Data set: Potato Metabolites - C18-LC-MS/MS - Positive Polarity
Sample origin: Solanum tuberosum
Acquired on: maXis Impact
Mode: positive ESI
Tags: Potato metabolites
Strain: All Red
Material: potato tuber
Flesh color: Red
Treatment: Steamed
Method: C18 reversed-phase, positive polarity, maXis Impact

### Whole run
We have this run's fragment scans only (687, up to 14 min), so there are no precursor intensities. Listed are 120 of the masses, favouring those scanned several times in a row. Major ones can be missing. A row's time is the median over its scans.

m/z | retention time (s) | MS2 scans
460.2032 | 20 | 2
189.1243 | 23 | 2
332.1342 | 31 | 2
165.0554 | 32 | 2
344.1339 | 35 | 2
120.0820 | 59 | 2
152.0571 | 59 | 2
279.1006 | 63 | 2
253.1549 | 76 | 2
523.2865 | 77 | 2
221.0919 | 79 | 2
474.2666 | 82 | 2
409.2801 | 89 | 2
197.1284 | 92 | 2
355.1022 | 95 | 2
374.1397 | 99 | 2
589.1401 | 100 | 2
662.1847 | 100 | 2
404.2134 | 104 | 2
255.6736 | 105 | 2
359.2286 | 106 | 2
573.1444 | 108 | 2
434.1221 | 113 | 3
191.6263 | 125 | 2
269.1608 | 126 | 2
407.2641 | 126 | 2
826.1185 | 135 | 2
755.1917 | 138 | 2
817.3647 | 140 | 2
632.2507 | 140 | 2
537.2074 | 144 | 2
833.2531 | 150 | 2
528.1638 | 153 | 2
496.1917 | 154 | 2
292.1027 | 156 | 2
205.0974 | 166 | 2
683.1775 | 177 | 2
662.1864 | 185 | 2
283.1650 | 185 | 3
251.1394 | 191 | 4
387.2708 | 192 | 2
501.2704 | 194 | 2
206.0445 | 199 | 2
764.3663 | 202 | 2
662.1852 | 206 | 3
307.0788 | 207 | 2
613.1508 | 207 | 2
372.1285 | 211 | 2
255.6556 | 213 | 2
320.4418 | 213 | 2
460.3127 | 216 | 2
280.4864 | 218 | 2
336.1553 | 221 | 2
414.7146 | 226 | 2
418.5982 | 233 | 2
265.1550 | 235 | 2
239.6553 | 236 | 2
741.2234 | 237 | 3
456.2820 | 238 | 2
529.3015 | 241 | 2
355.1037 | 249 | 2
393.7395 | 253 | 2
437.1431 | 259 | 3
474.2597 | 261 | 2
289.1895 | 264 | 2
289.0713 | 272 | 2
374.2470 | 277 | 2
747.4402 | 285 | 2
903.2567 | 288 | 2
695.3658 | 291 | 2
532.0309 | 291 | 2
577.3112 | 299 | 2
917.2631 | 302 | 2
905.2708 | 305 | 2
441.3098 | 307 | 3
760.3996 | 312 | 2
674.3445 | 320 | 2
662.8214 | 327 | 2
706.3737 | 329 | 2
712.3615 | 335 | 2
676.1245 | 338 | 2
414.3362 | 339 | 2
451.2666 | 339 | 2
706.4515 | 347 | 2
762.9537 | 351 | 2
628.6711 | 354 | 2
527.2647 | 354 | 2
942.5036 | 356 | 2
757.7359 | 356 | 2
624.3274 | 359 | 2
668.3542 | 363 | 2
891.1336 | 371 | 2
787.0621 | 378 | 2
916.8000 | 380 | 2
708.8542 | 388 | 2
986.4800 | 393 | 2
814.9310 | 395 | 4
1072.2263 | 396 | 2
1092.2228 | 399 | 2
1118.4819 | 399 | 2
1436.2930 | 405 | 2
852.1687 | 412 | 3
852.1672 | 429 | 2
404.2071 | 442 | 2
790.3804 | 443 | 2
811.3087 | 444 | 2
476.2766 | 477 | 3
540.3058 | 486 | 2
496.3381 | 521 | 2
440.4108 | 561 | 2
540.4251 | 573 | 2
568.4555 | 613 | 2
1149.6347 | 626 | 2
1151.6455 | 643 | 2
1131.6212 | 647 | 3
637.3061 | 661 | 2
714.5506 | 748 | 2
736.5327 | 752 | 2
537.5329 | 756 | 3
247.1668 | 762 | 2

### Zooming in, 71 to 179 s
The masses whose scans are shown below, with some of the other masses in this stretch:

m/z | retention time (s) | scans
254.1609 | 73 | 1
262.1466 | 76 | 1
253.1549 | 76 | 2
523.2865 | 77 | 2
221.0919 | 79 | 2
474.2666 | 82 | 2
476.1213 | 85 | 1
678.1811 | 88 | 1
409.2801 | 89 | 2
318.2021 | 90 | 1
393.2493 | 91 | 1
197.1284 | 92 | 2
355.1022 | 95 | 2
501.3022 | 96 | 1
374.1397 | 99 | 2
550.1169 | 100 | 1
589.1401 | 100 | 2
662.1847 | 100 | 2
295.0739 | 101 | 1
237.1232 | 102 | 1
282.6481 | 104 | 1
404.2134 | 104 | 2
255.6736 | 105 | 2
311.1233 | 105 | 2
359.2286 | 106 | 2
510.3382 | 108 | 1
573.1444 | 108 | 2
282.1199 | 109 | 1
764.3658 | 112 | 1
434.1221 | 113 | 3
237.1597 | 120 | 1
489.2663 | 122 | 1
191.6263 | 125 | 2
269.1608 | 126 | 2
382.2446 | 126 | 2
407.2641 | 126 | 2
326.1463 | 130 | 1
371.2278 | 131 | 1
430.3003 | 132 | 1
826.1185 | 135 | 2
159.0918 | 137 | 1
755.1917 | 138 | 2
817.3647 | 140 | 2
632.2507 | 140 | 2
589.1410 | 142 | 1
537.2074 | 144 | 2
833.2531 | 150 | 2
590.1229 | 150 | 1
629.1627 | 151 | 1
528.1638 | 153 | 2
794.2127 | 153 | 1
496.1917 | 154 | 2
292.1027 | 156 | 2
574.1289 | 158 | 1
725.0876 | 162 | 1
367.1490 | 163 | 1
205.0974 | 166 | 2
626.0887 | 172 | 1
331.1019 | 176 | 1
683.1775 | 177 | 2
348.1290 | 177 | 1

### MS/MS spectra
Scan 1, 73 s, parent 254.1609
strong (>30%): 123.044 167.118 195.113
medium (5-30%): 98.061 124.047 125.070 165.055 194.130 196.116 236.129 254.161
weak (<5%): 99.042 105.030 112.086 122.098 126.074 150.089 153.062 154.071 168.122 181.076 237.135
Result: [M+H]+ of C11H19N5O2; a weak lead is Verpacamide A, NC(N)=NCCCC1NC(=O)C2CCCN2C1=O or something close to it. Likely class: Carboxylic acids and derivatives.
Assigned peaks: 98.061 = C5H8NO+ (C6H12N4O lost) | 122.098 = C8H12N+ (C3H8N4O2 lost) | 123.044 = C7H7O2+ (C4H13N5 lost) | 154.071 = C5H8N5O+ (C6H12O lost) | 167.118 = C9H15N2O+ (C2H5N3O lost) | 195.113 = C10H15N2O2+ (CH5N3 lost) | 254.161 = C11H20N5O2+ (precursor)

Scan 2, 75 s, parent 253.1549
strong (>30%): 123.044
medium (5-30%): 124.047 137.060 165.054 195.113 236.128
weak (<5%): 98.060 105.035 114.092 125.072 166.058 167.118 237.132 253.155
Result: [M+H]+ of C13H20N2O3, probably N-(4-aminobutyl)-3-(3,4-dihydroxyphenyl)propanimidic acid, NCCCCNC(=O)CCc1ccc(O)c(O)c1. Likely class: Phenols.
Assigned peaks: 123.044 = C7H7O2+ (piece *Cc1ccc(O)c(O)c1) | 137.060 = C8H9O2+ (piece *CCc1ccc(O)c(O)c1) | 165.054 = C9H9O3+ (piece *C(=O)CCc1ccc(O)c(O)c1) | 195.113 = C10H15N2O2+ (C3H6O lost) | 236.128 = C13H18NO3+ (NH3 lost) | 253.155 = C13H21N2O3+ (precursor)
Structure candidates for C13H20N2O3 [M+H]+, most likely first: N-(4-aminobutyl)-3-(3,4-dihydroxyphenyl)propanimidic acid, NCCCCNC(=O)CCc1ccc(O)c(O)c1 (0.71) | other (0.29)

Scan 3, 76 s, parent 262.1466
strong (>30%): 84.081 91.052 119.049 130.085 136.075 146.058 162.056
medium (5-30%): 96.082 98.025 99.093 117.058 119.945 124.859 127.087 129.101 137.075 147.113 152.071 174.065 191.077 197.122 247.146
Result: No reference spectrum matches. No formula scored well. By mass alone: 96.082 C6H10N+, 84.081 C5H10N+.

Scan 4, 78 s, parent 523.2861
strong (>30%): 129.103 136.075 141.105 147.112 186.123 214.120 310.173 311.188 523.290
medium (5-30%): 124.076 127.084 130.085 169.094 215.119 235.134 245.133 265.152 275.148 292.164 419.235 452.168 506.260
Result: Likely formula C24H38N6O7 ([M+H]+, ion C24H39N6O7+). Likely class: Polypeptides. This scan alone may not settle the call.
Assigned peaks: 124.076 = C7H10NO+ | 136.075 = C8H10NO+ | 147.112 = C6H15N2O2+ | 186.123 = C8H16N3O2+ | 214.120 = C9H16N3O3+ | 215.119 = C13H15N2O+ | 235.134 = C14H19O3+ | 245.133 = C19H17+ | 265.152 = C9H21N4O5+ | 310.173 = C10H24N5O6+ | 311.188 = C18H23N4O+ | 506.260 = C24H36N5O7+ (NH3 lost) | 523.290 = C24H39N6O7+ (precursor)
Structure candidates for C24H38N6O7 [M+H]+, most likely first: CC(C)C(NC(=O)C(N)CC(N)=O)C(=O)NC(Cc1ccc(O)cc1)C(=O)NC(CCCCN)C(=O)O (in silico) (0.17) | other (0.83)

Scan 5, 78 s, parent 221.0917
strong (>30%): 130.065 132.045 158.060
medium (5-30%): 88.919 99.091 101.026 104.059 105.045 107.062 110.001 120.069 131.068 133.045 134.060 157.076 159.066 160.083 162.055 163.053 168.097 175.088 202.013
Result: [M+H]+ of C11H12N2O3; best candidate, uncertain: Oxindolylalanine, NC(CC1C(=O)Nc2ccccc21)C(=O)O.
Assigned peaks: 105.045 = C6H5N2+ (C5H8O3 lost) | 107.062 = C6H7N2+ (C5H6O3 lost) | 130.065 = C9H8N+ (C2H5NO3 lost) | 132.045 = C8H6NO+ (C3H7NO2 lost) | 134.060 = C8H8NO+ (C3H5NO2 lost) | 157.076 = C10H9N2+ (CH2O2 + H2O lost) | 158.060 = C10H8NO+ (CH5NO2 lost) | 162.055 = C9H8NO2+ (C2H5NO lost) | 175.088 = C10H11N2O+ (CH2O2 lost)
Structure candidates for C11H12N2O3 [M+H]+, most likely first: Oxindolylalanine, NC(CC1C(=O)Nc2ccccc21)C(=O)O (0.65) | 2-amino-3-(3-hydroxyindol-3-yl)propanoic acid, NC(CC1(O)C=Nc2ccccc21)C(=O)O (0.05) | O=C(O)C1CC2c3ccccc3NOC2N1 (0.03) | other (0.27)

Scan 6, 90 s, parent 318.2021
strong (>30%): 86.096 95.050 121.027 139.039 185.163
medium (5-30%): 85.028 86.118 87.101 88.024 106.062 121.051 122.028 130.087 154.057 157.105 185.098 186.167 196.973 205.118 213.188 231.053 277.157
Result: Best ion formula, uncertain: C14H28N3O5+. The call may need more than this one scan.
Assigned peaks: 85.028 = C4H5O2+ | 86.096 = C5H12N+ | 95.050 = C6H7O+ | 130.087 = C6H12NO2+ (C8H16N2O3 lost) | 139.039 = C7H7O3+ | 205.118 = C8H17N2O4+ (C6H11NO lost)

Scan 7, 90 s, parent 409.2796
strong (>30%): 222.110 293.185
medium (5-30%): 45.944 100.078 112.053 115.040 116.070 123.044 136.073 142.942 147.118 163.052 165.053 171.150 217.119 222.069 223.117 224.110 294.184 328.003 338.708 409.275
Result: Likely formula C21H36N4O4 ([M+H]+, ion C21H37N4O4+). Likely class: Phenols. This scan alone may not settle the call.
Assigned peaks: 115.040 = C5H7O3+ | 116.070 = C5H10NO2+ | 123.044 = C7H7O2+ | 171.150 = C9H19N2O+ | 217.119 = C9H17N2O4+ (C12H20N2 lost) | 223.117 = C10H15N4O2+ (C11H22O2 lost) | 293.185 = C16H25N2O3+ (C5H12N2O lost) | 294.184 = C20H24NO+
Structure candidates for C21H36N4O4 [M+H]+, most likely first: CC(=O)NCCCNCCCCNCCCNC(=O)CCc1ccc(O)c(O)c1 (in silico) (0.18) | other (0.82)

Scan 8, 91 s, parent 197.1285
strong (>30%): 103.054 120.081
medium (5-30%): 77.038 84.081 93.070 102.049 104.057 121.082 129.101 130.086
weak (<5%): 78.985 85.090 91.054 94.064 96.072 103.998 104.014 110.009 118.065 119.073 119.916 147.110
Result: [M+NH4]+ of C10H13NO2; a weak lead is Methyl l-phenylalaninate, COC(=O)C(N)Cc1ccccc1 or something close to it.
Assigned peaks: 77.038 = C6H5+ (C4H12N2O2 lost) | 84.081 = C5H10N+ (C5H7NO2 lost) | 91.054 = C7H7+ (C3H10N2O2 lost) | 93.070 = C7H9+ (C3H8N2O2 lost) | 103.054 = C8H7+ | 130.086 = C6H12NO2+ (C4H5N lost)
Structure candidates for C10H13NO2 [M+NH4]+, most likely first: Methyl l-phenylalaninate, COC(=O)C(N)Cc1ccccc1 (0.41) | N-(2-hydroxy-2-phenylethyl)acetamide, CC(=O)NCC(O)c1ccccc1 (0.04) | other (0.55)

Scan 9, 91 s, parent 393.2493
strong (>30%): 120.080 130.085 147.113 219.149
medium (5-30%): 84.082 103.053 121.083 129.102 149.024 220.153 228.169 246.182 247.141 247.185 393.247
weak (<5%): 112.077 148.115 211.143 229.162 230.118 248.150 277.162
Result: [M+H]+ of C20H32N4O4; a weak lead is phenylalanylvalyllysine, CC(C)C(NC(=O)C(N)Cc1ccccc1)C(=O)NC(CCCCN)C(=O)O or something close to it. Likely class: Polypeptides.
Assigned peaks: 84.082 = C5H10N+ | 103.053 = C8H7+ | 130.085 = C6H12NO2+ | 147.113 = C6H15N2O2+ | 149.024 = C8H5O3+ | 219.149 = C13H19N2O+ (C7H14N2O3 lost) | 228.169 = C11H22N3O2+ (C9H11NO2 lost) | 230.118 = C14H16NO2+ (C6H17N3O2 lost) | 247.141 = C9H19N4O4+ (C11H14 lost) | 393.247 = C20H33N4O4+ (precursor)

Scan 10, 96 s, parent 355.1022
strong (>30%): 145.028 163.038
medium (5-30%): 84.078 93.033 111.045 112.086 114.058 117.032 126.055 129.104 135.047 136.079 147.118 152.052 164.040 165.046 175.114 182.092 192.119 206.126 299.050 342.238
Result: Likely formula C16H18O9 ([M+H]+, ion C16H19O9+).
Assigned peaks: 93.033 = C6H5O+ | 145.028 = C9H5O2+ | 163.038 = C9H7O3+ (C7H12O6 lost)

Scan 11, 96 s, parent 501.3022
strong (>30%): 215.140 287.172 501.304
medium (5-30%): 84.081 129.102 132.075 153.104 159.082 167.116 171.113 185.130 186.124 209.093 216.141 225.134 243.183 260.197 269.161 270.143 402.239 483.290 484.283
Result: Likely formula C22H40N6O7 ([M+H]+, ion C22H41N6O7+).
Assigned peaks: 84.081 = C5H10N+ | 159.082 = C11H11O+ | 171.113 = C8H15N2O2+ | 185.130 = C9H17N2O2+ | 186.124 = C8H16N3O2+ | 209.093 = C10H13N2O3+ | 215.140 = C10H19N2O3+ | 260.197 = C12H26N3O3+ | 483.290 = C22H39N6O6+ (H2O lost) | 501.304 = C22H41N6O7+ (precursor)

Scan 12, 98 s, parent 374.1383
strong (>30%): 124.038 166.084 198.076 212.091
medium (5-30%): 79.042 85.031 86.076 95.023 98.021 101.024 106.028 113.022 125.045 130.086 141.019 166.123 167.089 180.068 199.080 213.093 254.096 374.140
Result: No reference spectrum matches. Tentative formulas, best first: C15H24N3O6S+, score 0.11.

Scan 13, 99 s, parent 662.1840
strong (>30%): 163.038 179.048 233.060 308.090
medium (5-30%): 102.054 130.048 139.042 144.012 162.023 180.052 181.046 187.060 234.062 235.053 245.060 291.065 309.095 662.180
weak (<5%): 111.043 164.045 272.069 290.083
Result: Likely formula C26H35N3O15S ([M+H]+, ion C26H36N3O15S+). Likely class: Carboxylic acids and derivatives.
Assigned peaks: 102.054 = C4H8NO2+ | 111.043 = C6H7O2+ | 130.048 = C5H8NO3+ | 139.042 = C4H11O3S+ | 144.012 = C5H6NO2S+ | 162.023 = C5H8NO3S+ | 163.038 = C9H7O3+ | 164.045 = C7H6N3O2+ | 181.046 = C4H9N2O6+ | 187.060 = C8H11O5+ | 662.180 = C26H36N3O15S+ (precursor)

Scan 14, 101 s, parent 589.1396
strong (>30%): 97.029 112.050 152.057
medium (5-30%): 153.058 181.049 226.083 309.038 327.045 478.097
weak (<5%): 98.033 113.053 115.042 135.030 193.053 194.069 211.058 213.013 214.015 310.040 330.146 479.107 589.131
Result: [M+H]+ of C19H25N8O12P; a weak lead is Nc1ccn(C2OC(COP(=O)(O)OC3C(CO)OC(n4cnc5c(=O)[nH]c(N)nc54)C3O)C(O)C2O)c(=O)n1 or something close to it.
Assigned peaks: 97.029 = C5H5O2+ | 112.050 = C4H6N3O+ | 135.030 = C5H3N4O+ | 152.057 = C5H6N5O+
Structure candidates for C19H25N8O12P [M+H]+, most likely first: Nc1ccn(C2OC(COP(=O)(O)OC3C(CO)OC(n4cnc5c(=O)[nH]c(N)nc54)C3O)C(O)C2O)c(=O)n1 (0.14) | N=c1ccn(C2OC(CO)C(O)C2OP(=O)(O)OCC2OC(n3cnc4c(O)nc(=N)[nH]c43)C(O)C2O)c(O)n1 (0.12) | Nc1ccn(C2OC(CO)C(OP(=O)(O)OCC3OC(n4cnc5c(=O)[nH]c(N)nc54)C(O)C3O)C2O)c(=O)n1 (0.06) | other (0.68)

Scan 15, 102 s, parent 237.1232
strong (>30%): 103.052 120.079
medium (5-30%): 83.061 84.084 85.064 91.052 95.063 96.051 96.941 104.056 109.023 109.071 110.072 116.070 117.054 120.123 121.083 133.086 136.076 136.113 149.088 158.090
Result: Likely formula C12H16N2O3 ([M+H]+, ion C12H17N2O3+). Likely class: Carboxylic acids and derivatives.
Assigned peaks: 83.061 = C4H7N2+ (C8H10O3 lost) | 85.064 = C5H9O+ (C7H8N2O2 lost) | 116.070 = C5H10NO2+ (C7H7NO lost) | 117.054 = C5H9O3+ (C7H8N2 lost) | 136.076 = C8H10NO+ (C4H7NO2 lost) | 136.113 = C9H14N+ (C3H3NO3 lost)

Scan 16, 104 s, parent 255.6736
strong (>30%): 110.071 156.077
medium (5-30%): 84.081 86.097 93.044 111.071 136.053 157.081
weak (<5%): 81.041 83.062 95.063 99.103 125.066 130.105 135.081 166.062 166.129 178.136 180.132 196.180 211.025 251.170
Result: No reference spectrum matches. No formula scored well.

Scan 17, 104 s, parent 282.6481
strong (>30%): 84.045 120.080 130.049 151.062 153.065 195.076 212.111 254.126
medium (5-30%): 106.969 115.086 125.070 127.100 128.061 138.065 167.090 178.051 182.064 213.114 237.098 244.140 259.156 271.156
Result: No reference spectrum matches. No formula scored well.

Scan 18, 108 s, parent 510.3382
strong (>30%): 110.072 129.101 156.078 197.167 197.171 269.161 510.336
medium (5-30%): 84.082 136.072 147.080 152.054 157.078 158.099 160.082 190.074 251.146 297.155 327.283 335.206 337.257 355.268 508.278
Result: Likely formula C24H43N7O5 ([M+H]+, ion C24H44N7O5+). Likely class: Polypeptides. This scan alone may not settle the call.
Assigned peaks: 84.082 = C5H10N+ | 136.072 = C3H10N3O3+ | 147.080 = C10H11O+ | 156.078 = C6H10N3O2+ | 251.146 = C7H19N6O4+ | 269.161 = C12H21N4O3+ | 297.155 = C13H21N4O4+ | 510.336 = C24H44N7O5+ (precursor)

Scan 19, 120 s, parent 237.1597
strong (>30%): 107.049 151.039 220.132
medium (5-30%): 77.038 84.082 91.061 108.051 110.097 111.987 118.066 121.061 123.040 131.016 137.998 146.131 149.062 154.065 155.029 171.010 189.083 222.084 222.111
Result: Likely formula C13H20N2O2 ([M+H]+, ion C13H21N2O2+). Much of the strong signal is not assigned to this ion.

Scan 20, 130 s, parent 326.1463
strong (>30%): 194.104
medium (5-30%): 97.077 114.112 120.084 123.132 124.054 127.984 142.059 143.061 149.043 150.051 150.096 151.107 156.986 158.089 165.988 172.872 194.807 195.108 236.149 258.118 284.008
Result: Best ion formula, uncertain: C13H20N5O5+. Likely class: Purine nucleosides.
Assigned peaks: 97.077 = C5H9N2+ | 143.061 = C9H7N2+ (C4H13N3O5 lost) | 150.051 = C3H8N3O4+ (C10H12N2O lost) | 151.107 = C5H15N2O3+ (C8H5N3O2 lost) | 194.104 = C8H12N5O+ (C5H8O4 lost) | 236.149 = C11H18N5O+ (C2H2O4 lost) | 258.118 = C9H16N5O4+ (C4H4O lost)
Structure candidates for C13H20N5O5 [M]+, most likely first: CN(C)c1nc2c(c(=O)[nH]1)n(C)c[n+]2C1OC(CO)C(O)C1O (0.15) | other (0.85)

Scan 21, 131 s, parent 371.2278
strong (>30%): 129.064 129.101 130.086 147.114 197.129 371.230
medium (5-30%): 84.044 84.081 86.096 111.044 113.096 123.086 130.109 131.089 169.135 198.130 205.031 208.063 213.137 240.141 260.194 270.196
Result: Best ion formula, uncertain: C17H31N4O5+. The call may need more than this one scan.
Assigned peaks: 84.044 = C4H6NO+ | 84.081 = C5H10N+ | 86.096 = C5H12N+ | 111.044 = C6H7O2+ | 113.096 = C7H13O+ | 130.086 = C6H12NO2+ | 147.114 = C6H15N2O2+ | 169.135 = C9H17N2O+ | 197.129 = C10H17N2O2+ (C7H14N2O3 lost) | 213.137 = C14H17N2+ | 260.194 = C12H26N3O3+ (C5H5NO2 lost) | 371.230 = C17H31N4O5+ (precursor)

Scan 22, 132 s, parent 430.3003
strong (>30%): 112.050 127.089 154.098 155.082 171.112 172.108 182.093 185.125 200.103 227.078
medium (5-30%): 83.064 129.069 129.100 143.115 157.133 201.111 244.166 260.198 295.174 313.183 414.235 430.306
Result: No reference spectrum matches. No formula scored well.

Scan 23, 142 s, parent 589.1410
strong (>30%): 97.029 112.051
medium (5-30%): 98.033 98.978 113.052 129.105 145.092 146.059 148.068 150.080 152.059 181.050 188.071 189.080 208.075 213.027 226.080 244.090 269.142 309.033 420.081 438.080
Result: [M+H]+ of C19H25N8O12P; a weak lead is Nc1ccn(C2OC(COP(=O)(O)OC3C(CO)OC(n4cnc5c(=O)[nH]c(N)nc54)C3O)C(O)C2O)c(=O)n1 or something close to it. This scan alone may not settle the call.
Assigned peaks: 97.029 = C5H5O2+
Structure candidates for C19H25N8O12P [M+H]+, most likely first: Nc1ccn(C2OC(COP(=O)(O)OC3C(CO)OC(n4cnc5c(=O)[nH]c(N)nc54)C3O)C(O)C2O)c(=O)n1 (0.13) | N=c1ccn(C2OC(CO)C(O)C2OP(=O)(O)OCC2OC(n3cnc4c(O)nc(=N)[nH]c43)C(O)C2O)c(O)n1 (0.11) | Nc1ccn(C2OC(CO)C(OP(=O)(O)OCC3OC(n4cnc5c(=O)[nH]c(N)nc54)C(O)C3O)C2O)c(=O)n1 (0.05) | other (0.71)

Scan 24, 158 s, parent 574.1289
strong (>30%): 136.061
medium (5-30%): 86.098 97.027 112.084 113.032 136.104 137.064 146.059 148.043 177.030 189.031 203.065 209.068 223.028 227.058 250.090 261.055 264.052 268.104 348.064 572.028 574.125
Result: Best ion formula, uncertain: C19H25N7O12P+.
Assigned peaks: 86.098 = C5H12N+ | 97.027 = C5H5O2+ | 574.125 = C19H25N7O12P+ (precursor)
Structure candidates for C19H24N7O12P [M+H]+, most likely first: Nc1ncnc2c1ncn2C1OC(CO)C(OP(=O)(O)OCC2OC(n3ccc(=O)[nH]c3=O)C(O)C2O)C1O (0.21) | Uridylyladenosine, Nc1ncnc2c1ncn2C1OC(COP(=O)(O)OC2C(CO)OC(n3ccc(=O)[nH]c3=O)C2O)C(O)C1O (0.15) | Nc1ncnc2c1ncn2C1OC(COP(=O)(O)OC2C(O)C(CO)OC2n2ccc(O)nc2=O)C(O)C1O (0.09) | other (0.55)

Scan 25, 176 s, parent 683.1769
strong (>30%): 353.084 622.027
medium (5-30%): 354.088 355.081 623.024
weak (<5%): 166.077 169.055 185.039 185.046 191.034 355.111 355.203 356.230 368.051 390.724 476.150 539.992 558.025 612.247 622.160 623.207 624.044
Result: Best ion formula, uncertain: C28H36NaO18+. This scan alone may not settle the call.
Assigned peaks: 191.034 = C10H7O4+

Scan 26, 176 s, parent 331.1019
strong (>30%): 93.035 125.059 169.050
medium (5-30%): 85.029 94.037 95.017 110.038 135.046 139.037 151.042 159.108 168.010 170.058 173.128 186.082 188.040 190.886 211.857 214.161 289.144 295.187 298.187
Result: Likely formula C14H18O9 ([M+H]+, ion C14H19O9+).
Assigned peaks: 85.029 = C4H5O2+ | 125.059 = C7H9O2+ | 169.050 = C8H9O4+ (C6H10O5 lost)

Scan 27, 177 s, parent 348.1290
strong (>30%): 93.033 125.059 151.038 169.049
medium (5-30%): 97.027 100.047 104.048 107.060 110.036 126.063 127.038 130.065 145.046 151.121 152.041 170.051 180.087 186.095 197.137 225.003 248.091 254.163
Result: Elutes with scan 26, and together they fit one molecule, C14H18O9, as [M+H]+ there and [M+NH4]+ here. So this ion is probably C14H22NO9+.
Assigned peaks: 93.033 = C6H5O+ | 97.027 = C5H5O2+ | 125.059 = C7H9O2+ | 127.038 = C6H7O3+ | 151.038 = C8H7O3+ (C6H15NO6 lost) | 169.049 = C8H9O4+ (C6H13NO5 lost) | 180.087 = C6H14NO5+ (C8H8O4 lost) | 248.091 = C13H14NO4+

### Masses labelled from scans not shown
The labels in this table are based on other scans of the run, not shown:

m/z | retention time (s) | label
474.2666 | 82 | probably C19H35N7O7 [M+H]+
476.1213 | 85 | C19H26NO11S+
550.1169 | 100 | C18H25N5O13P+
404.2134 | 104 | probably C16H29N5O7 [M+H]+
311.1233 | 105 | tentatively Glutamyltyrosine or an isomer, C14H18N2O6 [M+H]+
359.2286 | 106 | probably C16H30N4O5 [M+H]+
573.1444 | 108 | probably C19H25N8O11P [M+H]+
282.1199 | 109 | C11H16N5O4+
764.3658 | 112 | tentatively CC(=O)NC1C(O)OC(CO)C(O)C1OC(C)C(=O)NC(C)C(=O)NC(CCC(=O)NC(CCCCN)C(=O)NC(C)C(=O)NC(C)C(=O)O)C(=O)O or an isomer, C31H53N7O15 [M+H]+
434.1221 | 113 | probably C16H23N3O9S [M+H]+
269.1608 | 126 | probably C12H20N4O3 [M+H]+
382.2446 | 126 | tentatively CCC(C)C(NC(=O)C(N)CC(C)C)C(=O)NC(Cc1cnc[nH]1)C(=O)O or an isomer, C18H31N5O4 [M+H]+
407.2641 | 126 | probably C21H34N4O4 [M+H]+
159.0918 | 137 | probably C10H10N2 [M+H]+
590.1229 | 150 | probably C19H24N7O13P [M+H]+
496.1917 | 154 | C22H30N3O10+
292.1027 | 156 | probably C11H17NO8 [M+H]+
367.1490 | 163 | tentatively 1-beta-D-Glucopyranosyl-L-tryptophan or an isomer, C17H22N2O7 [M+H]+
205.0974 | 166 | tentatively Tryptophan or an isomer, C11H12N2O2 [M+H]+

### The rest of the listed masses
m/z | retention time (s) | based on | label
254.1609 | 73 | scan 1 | tentatively Verpacamide A or an isomer, C11H19N5O2 [M+H]+
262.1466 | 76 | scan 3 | unlabelled
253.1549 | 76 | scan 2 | likely N-(4-aminobutyl)-3-(3,4-dihydroxyphenyl)propanimidic acid, C13H20N2O3 [M+H]+
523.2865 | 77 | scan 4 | probably C24H38N6O7 [M+H]+
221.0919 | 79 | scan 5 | tentatively Oxindolylalanine, C11H12N2O3 [M+H]+
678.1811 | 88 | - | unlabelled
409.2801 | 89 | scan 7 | probably C21H36N4O4 [M+H]+
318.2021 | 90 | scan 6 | tentatively C14H28N3O5+
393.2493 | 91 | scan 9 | tentatively phenylalanylvalyllysine or an isomer, C20H32N4O4 [M+H]+
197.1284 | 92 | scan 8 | tentatively Methyl l-phenylalaninate or an isomer, C10H13NO2 [M+NH4]+
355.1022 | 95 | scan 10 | probably C16H18O9 [M+H]+
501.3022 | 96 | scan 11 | probably C22H40N6O7 [M+H]+
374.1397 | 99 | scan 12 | unlabelled
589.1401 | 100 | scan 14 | tentatively Nc1ccn(C2OC(COP(=O)(O)OC3C(CO)OC(n4cnc5c(=O)[nH]c(N)nc54)C3O)C(O)C2O)c(=O)n1 or an isomer, C19H25N8O12P [M+H]+
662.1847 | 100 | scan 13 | probably C26H35N3O15S [M+H]+
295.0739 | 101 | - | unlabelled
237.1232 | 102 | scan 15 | probably C12H16N2O3 [M+H]+
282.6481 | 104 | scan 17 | unlabelled
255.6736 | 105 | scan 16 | unlabelled
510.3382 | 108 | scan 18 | probably C24H43N7O5 [M+H]+
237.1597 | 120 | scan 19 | probably C13H20N2O2 [M+H]+ (the spectrum may be mixed)
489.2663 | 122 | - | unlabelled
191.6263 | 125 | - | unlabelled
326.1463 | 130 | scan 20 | tentatively C13H20N5O5+
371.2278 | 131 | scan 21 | tentatively C17H31N4O5+
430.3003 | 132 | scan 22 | unlabelled
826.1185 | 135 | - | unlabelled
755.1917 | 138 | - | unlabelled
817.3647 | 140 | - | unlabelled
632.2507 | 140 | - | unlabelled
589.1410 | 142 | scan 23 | tentatively Nc1ccn(C2OC(COP(=O)(O)OC3C(CO)OC(n4cnc5c(=O)[nH]c(N)nc54)C3O)C(O)C2O)c(=O)n1 or an isomer, C19H25N8O12P [M+H]+
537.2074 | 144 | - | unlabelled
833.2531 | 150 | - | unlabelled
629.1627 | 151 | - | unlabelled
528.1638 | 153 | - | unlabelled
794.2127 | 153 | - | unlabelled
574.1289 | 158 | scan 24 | tentatively C19H25N7O12P+
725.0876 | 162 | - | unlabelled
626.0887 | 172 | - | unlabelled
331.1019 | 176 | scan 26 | probably C14H18O9 [M+H]+
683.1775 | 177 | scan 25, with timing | probably [2M+Na]+ of the molecule that gives 331.1019 (C14H18O9)
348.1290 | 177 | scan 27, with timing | probably [M+NH4]+ of the molecule that gives 331.1019 (C14H18O9)

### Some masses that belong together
- At 176 s, 3 masses probably come from one molecule, C14H18O9: 331.1019 [M+H]+, 348.1290 [M+NH4]+ and 683.1775 [2M+Na]+.